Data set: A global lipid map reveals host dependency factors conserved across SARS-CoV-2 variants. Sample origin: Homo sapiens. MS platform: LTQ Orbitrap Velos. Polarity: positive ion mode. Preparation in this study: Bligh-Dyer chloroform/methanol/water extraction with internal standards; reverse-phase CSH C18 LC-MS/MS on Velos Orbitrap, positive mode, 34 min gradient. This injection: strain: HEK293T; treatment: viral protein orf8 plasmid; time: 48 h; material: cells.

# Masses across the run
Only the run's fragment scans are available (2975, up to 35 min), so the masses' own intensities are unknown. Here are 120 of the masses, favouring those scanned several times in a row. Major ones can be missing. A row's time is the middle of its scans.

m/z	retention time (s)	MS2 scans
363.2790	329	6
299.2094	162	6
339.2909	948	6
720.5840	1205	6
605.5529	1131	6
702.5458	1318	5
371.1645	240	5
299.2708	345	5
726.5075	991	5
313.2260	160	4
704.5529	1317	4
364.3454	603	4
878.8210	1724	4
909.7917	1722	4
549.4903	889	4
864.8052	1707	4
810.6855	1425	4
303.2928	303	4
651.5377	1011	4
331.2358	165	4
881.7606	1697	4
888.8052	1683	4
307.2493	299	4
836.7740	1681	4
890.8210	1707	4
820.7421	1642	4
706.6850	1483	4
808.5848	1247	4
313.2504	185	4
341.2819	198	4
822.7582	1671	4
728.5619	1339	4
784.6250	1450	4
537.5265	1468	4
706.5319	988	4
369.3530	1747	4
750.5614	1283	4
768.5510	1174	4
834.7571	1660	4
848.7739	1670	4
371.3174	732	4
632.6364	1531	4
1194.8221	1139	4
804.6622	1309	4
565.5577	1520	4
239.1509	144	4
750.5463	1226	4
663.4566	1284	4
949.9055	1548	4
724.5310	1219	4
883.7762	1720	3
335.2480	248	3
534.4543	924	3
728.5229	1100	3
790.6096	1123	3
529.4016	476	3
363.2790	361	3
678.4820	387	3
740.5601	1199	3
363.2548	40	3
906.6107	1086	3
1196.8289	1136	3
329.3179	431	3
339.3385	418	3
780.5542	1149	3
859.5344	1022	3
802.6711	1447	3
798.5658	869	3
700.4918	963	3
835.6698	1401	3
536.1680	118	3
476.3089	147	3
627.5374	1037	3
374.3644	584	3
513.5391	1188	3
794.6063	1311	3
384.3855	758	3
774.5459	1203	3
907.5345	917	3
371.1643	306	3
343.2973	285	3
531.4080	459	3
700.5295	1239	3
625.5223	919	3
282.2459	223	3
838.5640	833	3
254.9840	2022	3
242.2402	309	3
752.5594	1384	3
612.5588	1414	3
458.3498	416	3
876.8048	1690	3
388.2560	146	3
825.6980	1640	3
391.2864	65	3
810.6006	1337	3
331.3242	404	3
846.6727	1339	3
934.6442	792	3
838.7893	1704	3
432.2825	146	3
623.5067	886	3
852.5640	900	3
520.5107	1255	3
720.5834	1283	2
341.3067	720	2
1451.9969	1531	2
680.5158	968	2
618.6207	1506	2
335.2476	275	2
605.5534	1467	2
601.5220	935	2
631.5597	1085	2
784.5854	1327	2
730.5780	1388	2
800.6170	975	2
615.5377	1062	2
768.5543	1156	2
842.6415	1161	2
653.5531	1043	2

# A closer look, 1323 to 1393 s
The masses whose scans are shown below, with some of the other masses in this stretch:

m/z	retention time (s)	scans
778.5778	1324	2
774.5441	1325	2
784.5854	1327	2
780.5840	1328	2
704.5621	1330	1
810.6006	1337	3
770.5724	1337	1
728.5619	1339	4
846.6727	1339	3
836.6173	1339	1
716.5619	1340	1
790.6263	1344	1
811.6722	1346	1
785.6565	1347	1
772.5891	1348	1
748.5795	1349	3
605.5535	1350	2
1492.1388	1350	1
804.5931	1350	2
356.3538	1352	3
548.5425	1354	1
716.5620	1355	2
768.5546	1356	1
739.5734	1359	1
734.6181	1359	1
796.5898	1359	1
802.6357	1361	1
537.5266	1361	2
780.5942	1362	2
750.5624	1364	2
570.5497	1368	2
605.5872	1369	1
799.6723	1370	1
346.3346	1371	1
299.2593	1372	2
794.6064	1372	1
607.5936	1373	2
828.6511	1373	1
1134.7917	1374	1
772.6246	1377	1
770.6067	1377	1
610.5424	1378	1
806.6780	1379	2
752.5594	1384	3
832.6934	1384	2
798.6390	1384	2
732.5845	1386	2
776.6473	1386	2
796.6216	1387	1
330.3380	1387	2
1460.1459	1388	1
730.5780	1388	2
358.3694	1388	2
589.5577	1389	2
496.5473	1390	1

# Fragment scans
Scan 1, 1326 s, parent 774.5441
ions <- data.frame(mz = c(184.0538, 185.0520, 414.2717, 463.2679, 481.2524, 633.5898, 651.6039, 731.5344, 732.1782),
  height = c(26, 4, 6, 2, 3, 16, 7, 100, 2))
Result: Tentative composition C43H78NNaO7P+. A better scan would help confirm this.

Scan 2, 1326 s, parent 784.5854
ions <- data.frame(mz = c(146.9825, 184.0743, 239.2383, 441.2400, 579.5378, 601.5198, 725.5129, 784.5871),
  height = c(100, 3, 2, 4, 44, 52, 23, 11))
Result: Tentative composition C42H84NNaO8P+. Class: Glycerophospholipids.
Assigned peaks: m/z 784.5871 C42H84NNaO8P+ precursor; m/z 725.5129 C39H75NaO8P+ (C3H9N lost); m/z 579.5378 C37H71O4+; m/z 441.2400 C21H39NaO6P+; m/z 146.9825 C2H5NaO4P+

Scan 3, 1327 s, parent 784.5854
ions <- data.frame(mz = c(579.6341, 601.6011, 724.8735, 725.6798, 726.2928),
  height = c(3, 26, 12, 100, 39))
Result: Tentative composition C42H84NNaO8P+. A better scan would help confirm this. Much of the strong signal is not assigned to this ion.

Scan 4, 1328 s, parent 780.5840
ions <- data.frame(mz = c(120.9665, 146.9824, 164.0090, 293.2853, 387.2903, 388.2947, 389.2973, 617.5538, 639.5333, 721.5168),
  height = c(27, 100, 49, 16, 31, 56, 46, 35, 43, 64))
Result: No annotation.

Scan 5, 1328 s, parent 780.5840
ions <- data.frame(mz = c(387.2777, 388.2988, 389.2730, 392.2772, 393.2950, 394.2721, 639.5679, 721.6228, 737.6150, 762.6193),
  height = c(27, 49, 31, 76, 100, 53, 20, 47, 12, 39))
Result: Tentative composition C45H81NO7P+. What was isolated is the M+2 isotope of that ion.

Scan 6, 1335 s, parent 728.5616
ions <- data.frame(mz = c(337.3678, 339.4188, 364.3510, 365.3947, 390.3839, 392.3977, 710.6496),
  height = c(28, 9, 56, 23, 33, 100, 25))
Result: Tentative composition C41H79NO7P+. A better scan would help confirm this.

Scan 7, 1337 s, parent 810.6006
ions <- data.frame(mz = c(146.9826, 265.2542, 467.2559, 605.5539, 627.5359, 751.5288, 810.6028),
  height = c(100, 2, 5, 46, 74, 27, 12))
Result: Tentative composition C44H86NNaO8P+. A better scan would help confirm this.
Assigned peaks: m/z 810.6028 C44H86NNaO8P+ precursor; m/z 751.5288 C41H77NaO8P+ (C3H9N lost); m/z 605.5539 C39H73O4+; m/z 467.2559 C23H41NaO6P+; m/z 146.9826 C2H5NaO4P+

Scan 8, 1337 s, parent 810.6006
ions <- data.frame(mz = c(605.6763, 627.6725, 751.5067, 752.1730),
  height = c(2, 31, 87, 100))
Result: Tentative composition C44H86NNaO8P+. A better scan would help confirm this. Much of the strong signal is not assigned to this ion.

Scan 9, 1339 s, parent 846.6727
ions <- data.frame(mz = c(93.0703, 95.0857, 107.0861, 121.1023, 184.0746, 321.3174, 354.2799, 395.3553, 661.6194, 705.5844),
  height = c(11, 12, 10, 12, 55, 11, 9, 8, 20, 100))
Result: By mass alone: 121.1023 C9H13+, 107.0861 C8H11+, 95.0857 C7H11+, 93.0703 C7H9+.

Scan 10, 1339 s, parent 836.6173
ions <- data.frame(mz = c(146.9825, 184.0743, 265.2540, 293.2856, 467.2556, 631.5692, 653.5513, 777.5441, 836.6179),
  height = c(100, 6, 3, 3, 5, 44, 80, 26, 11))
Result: Likely formula C46H88NO8P ([M+Na]+, ion C46H88NNaO8P+). Class: Glycerophospholipids. A better scan would help confirm this.
Assigned peaks: m/z 836.6179 C46H88NNaO8P+ precursor; m/z 777.5441 C43H79NaO8P+ (C3H9N lost); m/z 631.5692 C41H75O4+; m/z 467.2556 C23H41NaO6P+; m/z 146.9825 C2H5NaO4P+

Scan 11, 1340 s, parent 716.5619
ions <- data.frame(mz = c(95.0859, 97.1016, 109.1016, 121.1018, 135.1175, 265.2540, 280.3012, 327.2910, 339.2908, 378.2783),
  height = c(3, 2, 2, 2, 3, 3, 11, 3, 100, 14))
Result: Composition C40H79NO7P+; not identified further. Class: Glycerophospholipids.
Assigned peaks: m/z 378.2783 C19H41NO4P+; m/z 339.2908 C21H39O3+; m/z 280.3012 C19H38N+

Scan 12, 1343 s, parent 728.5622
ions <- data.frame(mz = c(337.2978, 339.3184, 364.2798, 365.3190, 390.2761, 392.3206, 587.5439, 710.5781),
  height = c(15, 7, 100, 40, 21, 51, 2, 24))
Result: Tentative composition C41H79NO7P+.

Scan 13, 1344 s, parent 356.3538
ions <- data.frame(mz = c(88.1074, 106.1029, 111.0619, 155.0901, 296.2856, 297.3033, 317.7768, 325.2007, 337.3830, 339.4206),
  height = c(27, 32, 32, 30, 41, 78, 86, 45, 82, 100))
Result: Composition C22H46NO2+; not identified further.

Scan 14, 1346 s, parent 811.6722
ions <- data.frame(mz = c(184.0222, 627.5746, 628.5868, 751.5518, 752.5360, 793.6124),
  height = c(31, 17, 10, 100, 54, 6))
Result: Tentative composition C47H92N2O6P+. A better scan would help confirm this. Much of the strong signal is not assigned to this ion.

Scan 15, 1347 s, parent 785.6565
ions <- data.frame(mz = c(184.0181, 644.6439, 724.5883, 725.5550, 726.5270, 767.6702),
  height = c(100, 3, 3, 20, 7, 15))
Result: Tentative composition C45H90N2O6P+. A better scan would help confirm this.

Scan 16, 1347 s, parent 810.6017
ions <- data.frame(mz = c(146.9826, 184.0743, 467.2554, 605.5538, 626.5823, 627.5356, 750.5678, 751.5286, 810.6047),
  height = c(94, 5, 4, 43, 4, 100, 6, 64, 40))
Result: Likely the lipid PC 36:1 (C44H86NO8P, [M+Na]+). A better scan would help confirm this.
Assigned peaks: m/z 810.6047 C44H86NNaO8P+ precursor; m/z 751.5286 C41H77NaO8P+ (C3H9N lost); m/z 605.5538 C39H73O4+; m/z 467.2554 C23H41NaO6P+; m/z 146.9826 C2H5NaO4P+

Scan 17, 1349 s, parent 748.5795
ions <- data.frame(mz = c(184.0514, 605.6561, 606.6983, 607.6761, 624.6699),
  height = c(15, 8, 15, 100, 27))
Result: Tentative composition C41H81NO8P+. What was isolated is the M+2 isotope of that ion.

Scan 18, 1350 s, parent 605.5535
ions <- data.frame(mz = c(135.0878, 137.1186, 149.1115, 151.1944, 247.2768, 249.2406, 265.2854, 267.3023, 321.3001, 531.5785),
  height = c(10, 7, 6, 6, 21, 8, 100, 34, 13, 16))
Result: Tentative composition C39H73O4+. A better scan would help confirm this. Much of the strong signal is not assigned to this ion.

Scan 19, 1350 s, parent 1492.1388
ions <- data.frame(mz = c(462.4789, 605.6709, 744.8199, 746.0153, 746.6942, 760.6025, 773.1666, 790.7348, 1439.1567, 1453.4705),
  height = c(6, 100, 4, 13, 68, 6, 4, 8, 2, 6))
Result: Tentative composition C82H161N2O16P2+. This ion alone may not settle the call. Much of the strong signal is not assigned to this ion.

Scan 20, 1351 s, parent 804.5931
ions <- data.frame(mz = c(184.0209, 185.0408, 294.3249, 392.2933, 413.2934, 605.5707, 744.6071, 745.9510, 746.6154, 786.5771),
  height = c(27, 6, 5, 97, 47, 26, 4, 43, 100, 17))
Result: Tentative composition C47H83NO7P+. A better scan would help confirm this.

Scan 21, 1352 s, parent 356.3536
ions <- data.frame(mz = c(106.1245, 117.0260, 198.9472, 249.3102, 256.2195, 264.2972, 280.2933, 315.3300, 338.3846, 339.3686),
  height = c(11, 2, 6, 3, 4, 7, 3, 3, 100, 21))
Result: Tentative composition C22H46NO2+. Much of the strong signal is not assigned to this ion.

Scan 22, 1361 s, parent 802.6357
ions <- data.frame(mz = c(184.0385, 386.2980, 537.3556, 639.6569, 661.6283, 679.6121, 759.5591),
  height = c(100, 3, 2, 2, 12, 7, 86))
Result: Tentatively the lipid PE 40:1 (C45H88NO8P, [M+H]+).
Assigned peaks: m/z 661.6283 C40H86O4P+; m/z 184.0385 C4H11NO5P+

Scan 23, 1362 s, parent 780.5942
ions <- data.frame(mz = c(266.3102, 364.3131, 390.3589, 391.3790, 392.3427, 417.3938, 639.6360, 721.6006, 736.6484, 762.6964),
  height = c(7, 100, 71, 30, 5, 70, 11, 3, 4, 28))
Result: Tentatively the lipid PE 40:3 (C45H84NO8P, [M+H-H2O]+). A better scan would help confirm this.
Assigned peaks: m/z 639.6360 C44H81NO+•; m/z 390.3589 C22H48NO4+; m/z 364.3131 C27H40+•

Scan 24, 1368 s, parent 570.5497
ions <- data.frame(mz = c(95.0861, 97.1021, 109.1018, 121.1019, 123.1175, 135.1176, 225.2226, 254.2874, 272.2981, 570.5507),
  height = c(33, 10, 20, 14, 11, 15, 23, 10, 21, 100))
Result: By mass alone: 135.1176 C10H15+, 123.1175 C9H15+, 121.1019 C9H13+, 109.1018 C8H13+, 97.1021 C7H13+, 95.0861 C7H11+.

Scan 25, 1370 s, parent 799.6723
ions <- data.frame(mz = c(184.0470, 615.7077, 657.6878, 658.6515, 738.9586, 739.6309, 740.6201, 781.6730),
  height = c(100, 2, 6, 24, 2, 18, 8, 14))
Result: Tentative composition C46H92N2O6P+. A better scan would help confirm this.

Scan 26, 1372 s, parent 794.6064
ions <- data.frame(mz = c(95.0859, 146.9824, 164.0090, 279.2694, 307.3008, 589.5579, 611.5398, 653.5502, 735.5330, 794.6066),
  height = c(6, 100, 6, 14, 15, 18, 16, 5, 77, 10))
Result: Tentatively the lipid PC O-36:2 (C44H86NO7P, [M+Na]+).
Assigned peaks: m/z 794.6066 C44H86NNaO7P+ precursor; m/z 735.5330 C41H77NaO7P+ (C3H9N lost); m/z 611.5398 C39H72NaO3+; m/z 307.3008 C21H39O+; m/z 279.2694 C19H35O+; m/z 164.0090 C2H8NNaO4P+; m/z 146.9824 C2H5NaO4P+; m/z 95.0859 C7H11+

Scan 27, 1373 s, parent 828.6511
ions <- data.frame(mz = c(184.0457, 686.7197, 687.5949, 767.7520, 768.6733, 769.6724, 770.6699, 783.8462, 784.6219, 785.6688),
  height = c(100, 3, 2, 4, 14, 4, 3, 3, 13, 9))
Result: Tentative composition C47H91NO8P+. A better scan would help confirm this.

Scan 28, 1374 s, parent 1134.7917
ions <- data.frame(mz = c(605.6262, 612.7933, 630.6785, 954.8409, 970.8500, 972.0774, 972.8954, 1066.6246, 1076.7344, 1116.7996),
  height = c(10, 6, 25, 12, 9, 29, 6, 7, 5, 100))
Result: Tentative composition C60H112NO18+. A better scan would help confirm this.

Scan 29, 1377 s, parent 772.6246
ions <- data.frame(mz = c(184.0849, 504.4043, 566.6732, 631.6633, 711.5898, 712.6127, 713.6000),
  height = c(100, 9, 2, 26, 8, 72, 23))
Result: Tentative composition C44H87NO7P+. A better scan would help confirm this.

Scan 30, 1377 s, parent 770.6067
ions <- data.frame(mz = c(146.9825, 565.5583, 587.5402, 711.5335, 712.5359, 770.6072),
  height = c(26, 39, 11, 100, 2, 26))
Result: Likely formula C42H86NO7P ([M+Na]+, ion C42H86NNaO7P+). Class: Glycerophospholipids.
Assigned peaks: m/z 770.6072 C42H86NNaO7P+ precursor; m/z 711.5335 C39H77NaO7P+ (C3H9N lost); m/z 587.5402 C37H72NaO3+; m/z 565.5583 C37H73O3+; m/z 146.9825 C2H5NaO4P+

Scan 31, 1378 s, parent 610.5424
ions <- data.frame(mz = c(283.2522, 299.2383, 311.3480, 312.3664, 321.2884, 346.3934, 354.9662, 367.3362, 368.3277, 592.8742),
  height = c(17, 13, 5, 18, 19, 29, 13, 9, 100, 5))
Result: Composition C37H72NO5+; not identified further. A better scan would help confirm this.

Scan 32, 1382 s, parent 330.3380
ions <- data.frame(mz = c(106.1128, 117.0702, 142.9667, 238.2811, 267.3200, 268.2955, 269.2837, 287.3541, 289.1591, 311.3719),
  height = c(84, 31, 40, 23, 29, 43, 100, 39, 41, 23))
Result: Composition C20H44NO2+; not identified further. Much of the strong signal is not assigned to this ion.

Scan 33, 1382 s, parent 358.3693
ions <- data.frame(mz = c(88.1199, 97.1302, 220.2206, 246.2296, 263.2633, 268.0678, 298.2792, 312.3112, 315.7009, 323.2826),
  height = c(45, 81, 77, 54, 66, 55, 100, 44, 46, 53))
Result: Tentative composition C22H48NO2+.

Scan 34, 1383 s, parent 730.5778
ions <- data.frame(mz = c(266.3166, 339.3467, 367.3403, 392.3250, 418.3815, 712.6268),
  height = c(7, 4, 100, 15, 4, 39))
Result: Tentative composition C41H81NO7P+. A better scan would help confirm this. Much of the strong signal is not assigned to this ion.

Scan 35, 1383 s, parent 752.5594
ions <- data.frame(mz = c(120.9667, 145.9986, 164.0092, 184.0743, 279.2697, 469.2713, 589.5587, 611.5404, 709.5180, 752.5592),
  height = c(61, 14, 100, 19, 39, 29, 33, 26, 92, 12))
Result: Tentative composition C41H80NNaO7P+. Class: Glycerophospholipids. A better scan would help confirm this.
Assigned peaks: m/z 752.5592 C41H80NNaO7P+ precursor; m/z 709.5180 C39H75NaO7P+ (C2H5N lost); m/z 611.5404 C39H72NaO3+; m/z 589.5587 C39H73O3+; m/z 469.2713 C23H43NaO6P+; m/z 279.2697 C19H35O+; m/z 164.0092 C2H8NNaO4P+; m/z 145.9986 C2H6NNaO3P+

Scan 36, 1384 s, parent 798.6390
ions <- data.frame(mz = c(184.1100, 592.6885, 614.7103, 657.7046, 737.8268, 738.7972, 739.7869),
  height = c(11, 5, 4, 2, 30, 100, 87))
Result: Tentative composition C46H89NO7P+. A better scan would help confirm this. Much of the strong signal is not assigned to this ion.

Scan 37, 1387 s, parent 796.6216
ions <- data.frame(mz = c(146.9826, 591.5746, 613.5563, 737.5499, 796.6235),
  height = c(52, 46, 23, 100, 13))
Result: Tentative composition C44H88NNaO7P+. Class: Glycerophospholipids.
Assigned peaks: m/z 796.6235 C44H88NNaO7P+ precursor; m/z 737.5499 C41H79NaO7P+ (C3H9N lost); m/z 591.5746 C39H75O3+; m/z 146.9826 C2H5NaO4P+

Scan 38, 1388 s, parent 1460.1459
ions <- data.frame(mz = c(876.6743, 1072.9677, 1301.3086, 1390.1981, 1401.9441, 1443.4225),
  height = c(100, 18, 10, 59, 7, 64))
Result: Tentative composition C82H161N2O14P2+. This ion alone may not settle the call. Much of the strong signal is not assigned to this ion.

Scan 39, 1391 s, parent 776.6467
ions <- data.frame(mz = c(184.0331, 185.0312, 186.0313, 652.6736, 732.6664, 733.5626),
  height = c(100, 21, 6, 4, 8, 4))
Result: Tentative composition C44H89NO7P+. What was isolated is the M+2 isotope of that ion.

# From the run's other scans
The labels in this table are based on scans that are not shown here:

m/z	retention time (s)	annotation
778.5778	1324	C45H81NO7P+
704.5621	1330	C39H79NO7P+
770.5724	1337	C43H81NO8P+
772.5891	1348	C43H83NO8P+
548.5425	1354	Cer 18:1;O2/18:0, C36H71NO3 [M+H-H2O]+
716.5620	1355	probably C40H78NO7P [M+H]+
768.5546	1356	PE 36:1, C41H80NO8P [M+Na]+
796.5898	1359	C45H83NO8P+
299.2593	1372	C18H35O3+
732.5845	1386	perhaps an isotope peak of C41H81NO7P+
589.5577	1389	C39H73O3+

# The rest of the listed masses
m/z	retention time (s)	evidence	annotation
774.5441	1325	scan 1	tentatively C43H78NNaO7P+
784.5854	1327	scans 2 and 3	tentatively C42H84NNaO8P+
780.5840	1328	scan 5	perhaps an isotope peak of C45H81NO7P+
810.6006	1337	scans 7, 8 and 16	likely PC 36:1, C44H86NO8P [M+Na]+
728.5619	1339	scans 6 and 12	tentatively C41H79NO7P+
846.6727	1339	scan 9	unlabelled
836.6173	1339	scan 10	probably C46H88NO8P [M+Na]+
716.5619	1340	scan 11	C40H79NO7P+
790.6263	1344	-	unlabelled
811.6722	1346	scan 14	tentatively C47H92N2O6P+ (the spectrum may be mixed)
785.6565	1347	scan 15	tentatively C45H90N2O6P+
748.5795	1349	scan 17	perhaps an isotope peak of C41H81NO8P+
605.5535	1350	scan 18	tentatively C39H73O4+ (the spectrum may be mixed)
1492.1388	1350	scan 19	tentatively C82H161N2O16P2+ (the spectrum may be mixed)
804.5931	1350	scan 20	tentatively C47H83NO7P+
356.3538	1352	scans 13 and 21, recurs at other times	probably C22H46NO2+ (perhaps background, or a peak's tail)
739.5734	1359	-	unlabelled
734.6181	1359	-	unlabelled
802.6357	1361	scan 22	tentatively PE 40:1, C45H88NO8P [M+H]+
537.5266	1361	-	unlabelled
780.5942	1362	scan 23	tentatively PE 40:3, C45H84NO8P [M+H-H2O]+
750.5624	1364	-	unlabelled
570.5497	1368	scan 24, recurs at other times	unlabelled (perhaps background, or a peak's tail)
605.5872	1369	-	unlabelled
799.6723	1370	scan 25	tentatively C46H92N2O6P+
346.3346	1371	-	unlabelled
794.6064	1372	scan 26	tentatively PC O-36:2, C44H86NO7P [M+Na]+
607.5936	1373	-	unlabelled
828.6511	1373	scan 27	tentatively C47H91NO8P+
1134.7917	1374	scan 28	tentatively C60H112NO18+
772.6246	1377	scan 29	tentatively C44H87NO7P+
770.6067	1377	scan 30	probably C42H86NO7P [M+Na]+
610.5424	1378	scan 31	probably C37H72NO5+
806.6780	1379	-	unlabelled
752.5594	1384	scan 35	tentatively C41H80NNaO7P+
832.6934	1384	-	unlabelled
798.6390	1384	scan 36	tentatively C46H89NO7P+ (the spectrum may be mixed)
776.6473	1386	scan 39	perhaps an isotope peak of C44H89NO7P+
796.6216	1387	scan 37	tentatively C44H88NNaO7P+
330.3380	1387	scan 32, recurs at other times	probably C20H44NO2+ (the spectrum may be mixed) (perhaps background, or a peak's tail)
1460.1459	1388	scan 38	tentatively C82H161N2O14P2+ (the spectrum may be mixed)
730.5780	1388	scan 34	tentatively C41H81NO7P+ (the spectrum may be mixed)
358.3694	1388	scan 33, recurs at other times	tentatively C22H48NO2+ (perhaps background, or a peak's tail)
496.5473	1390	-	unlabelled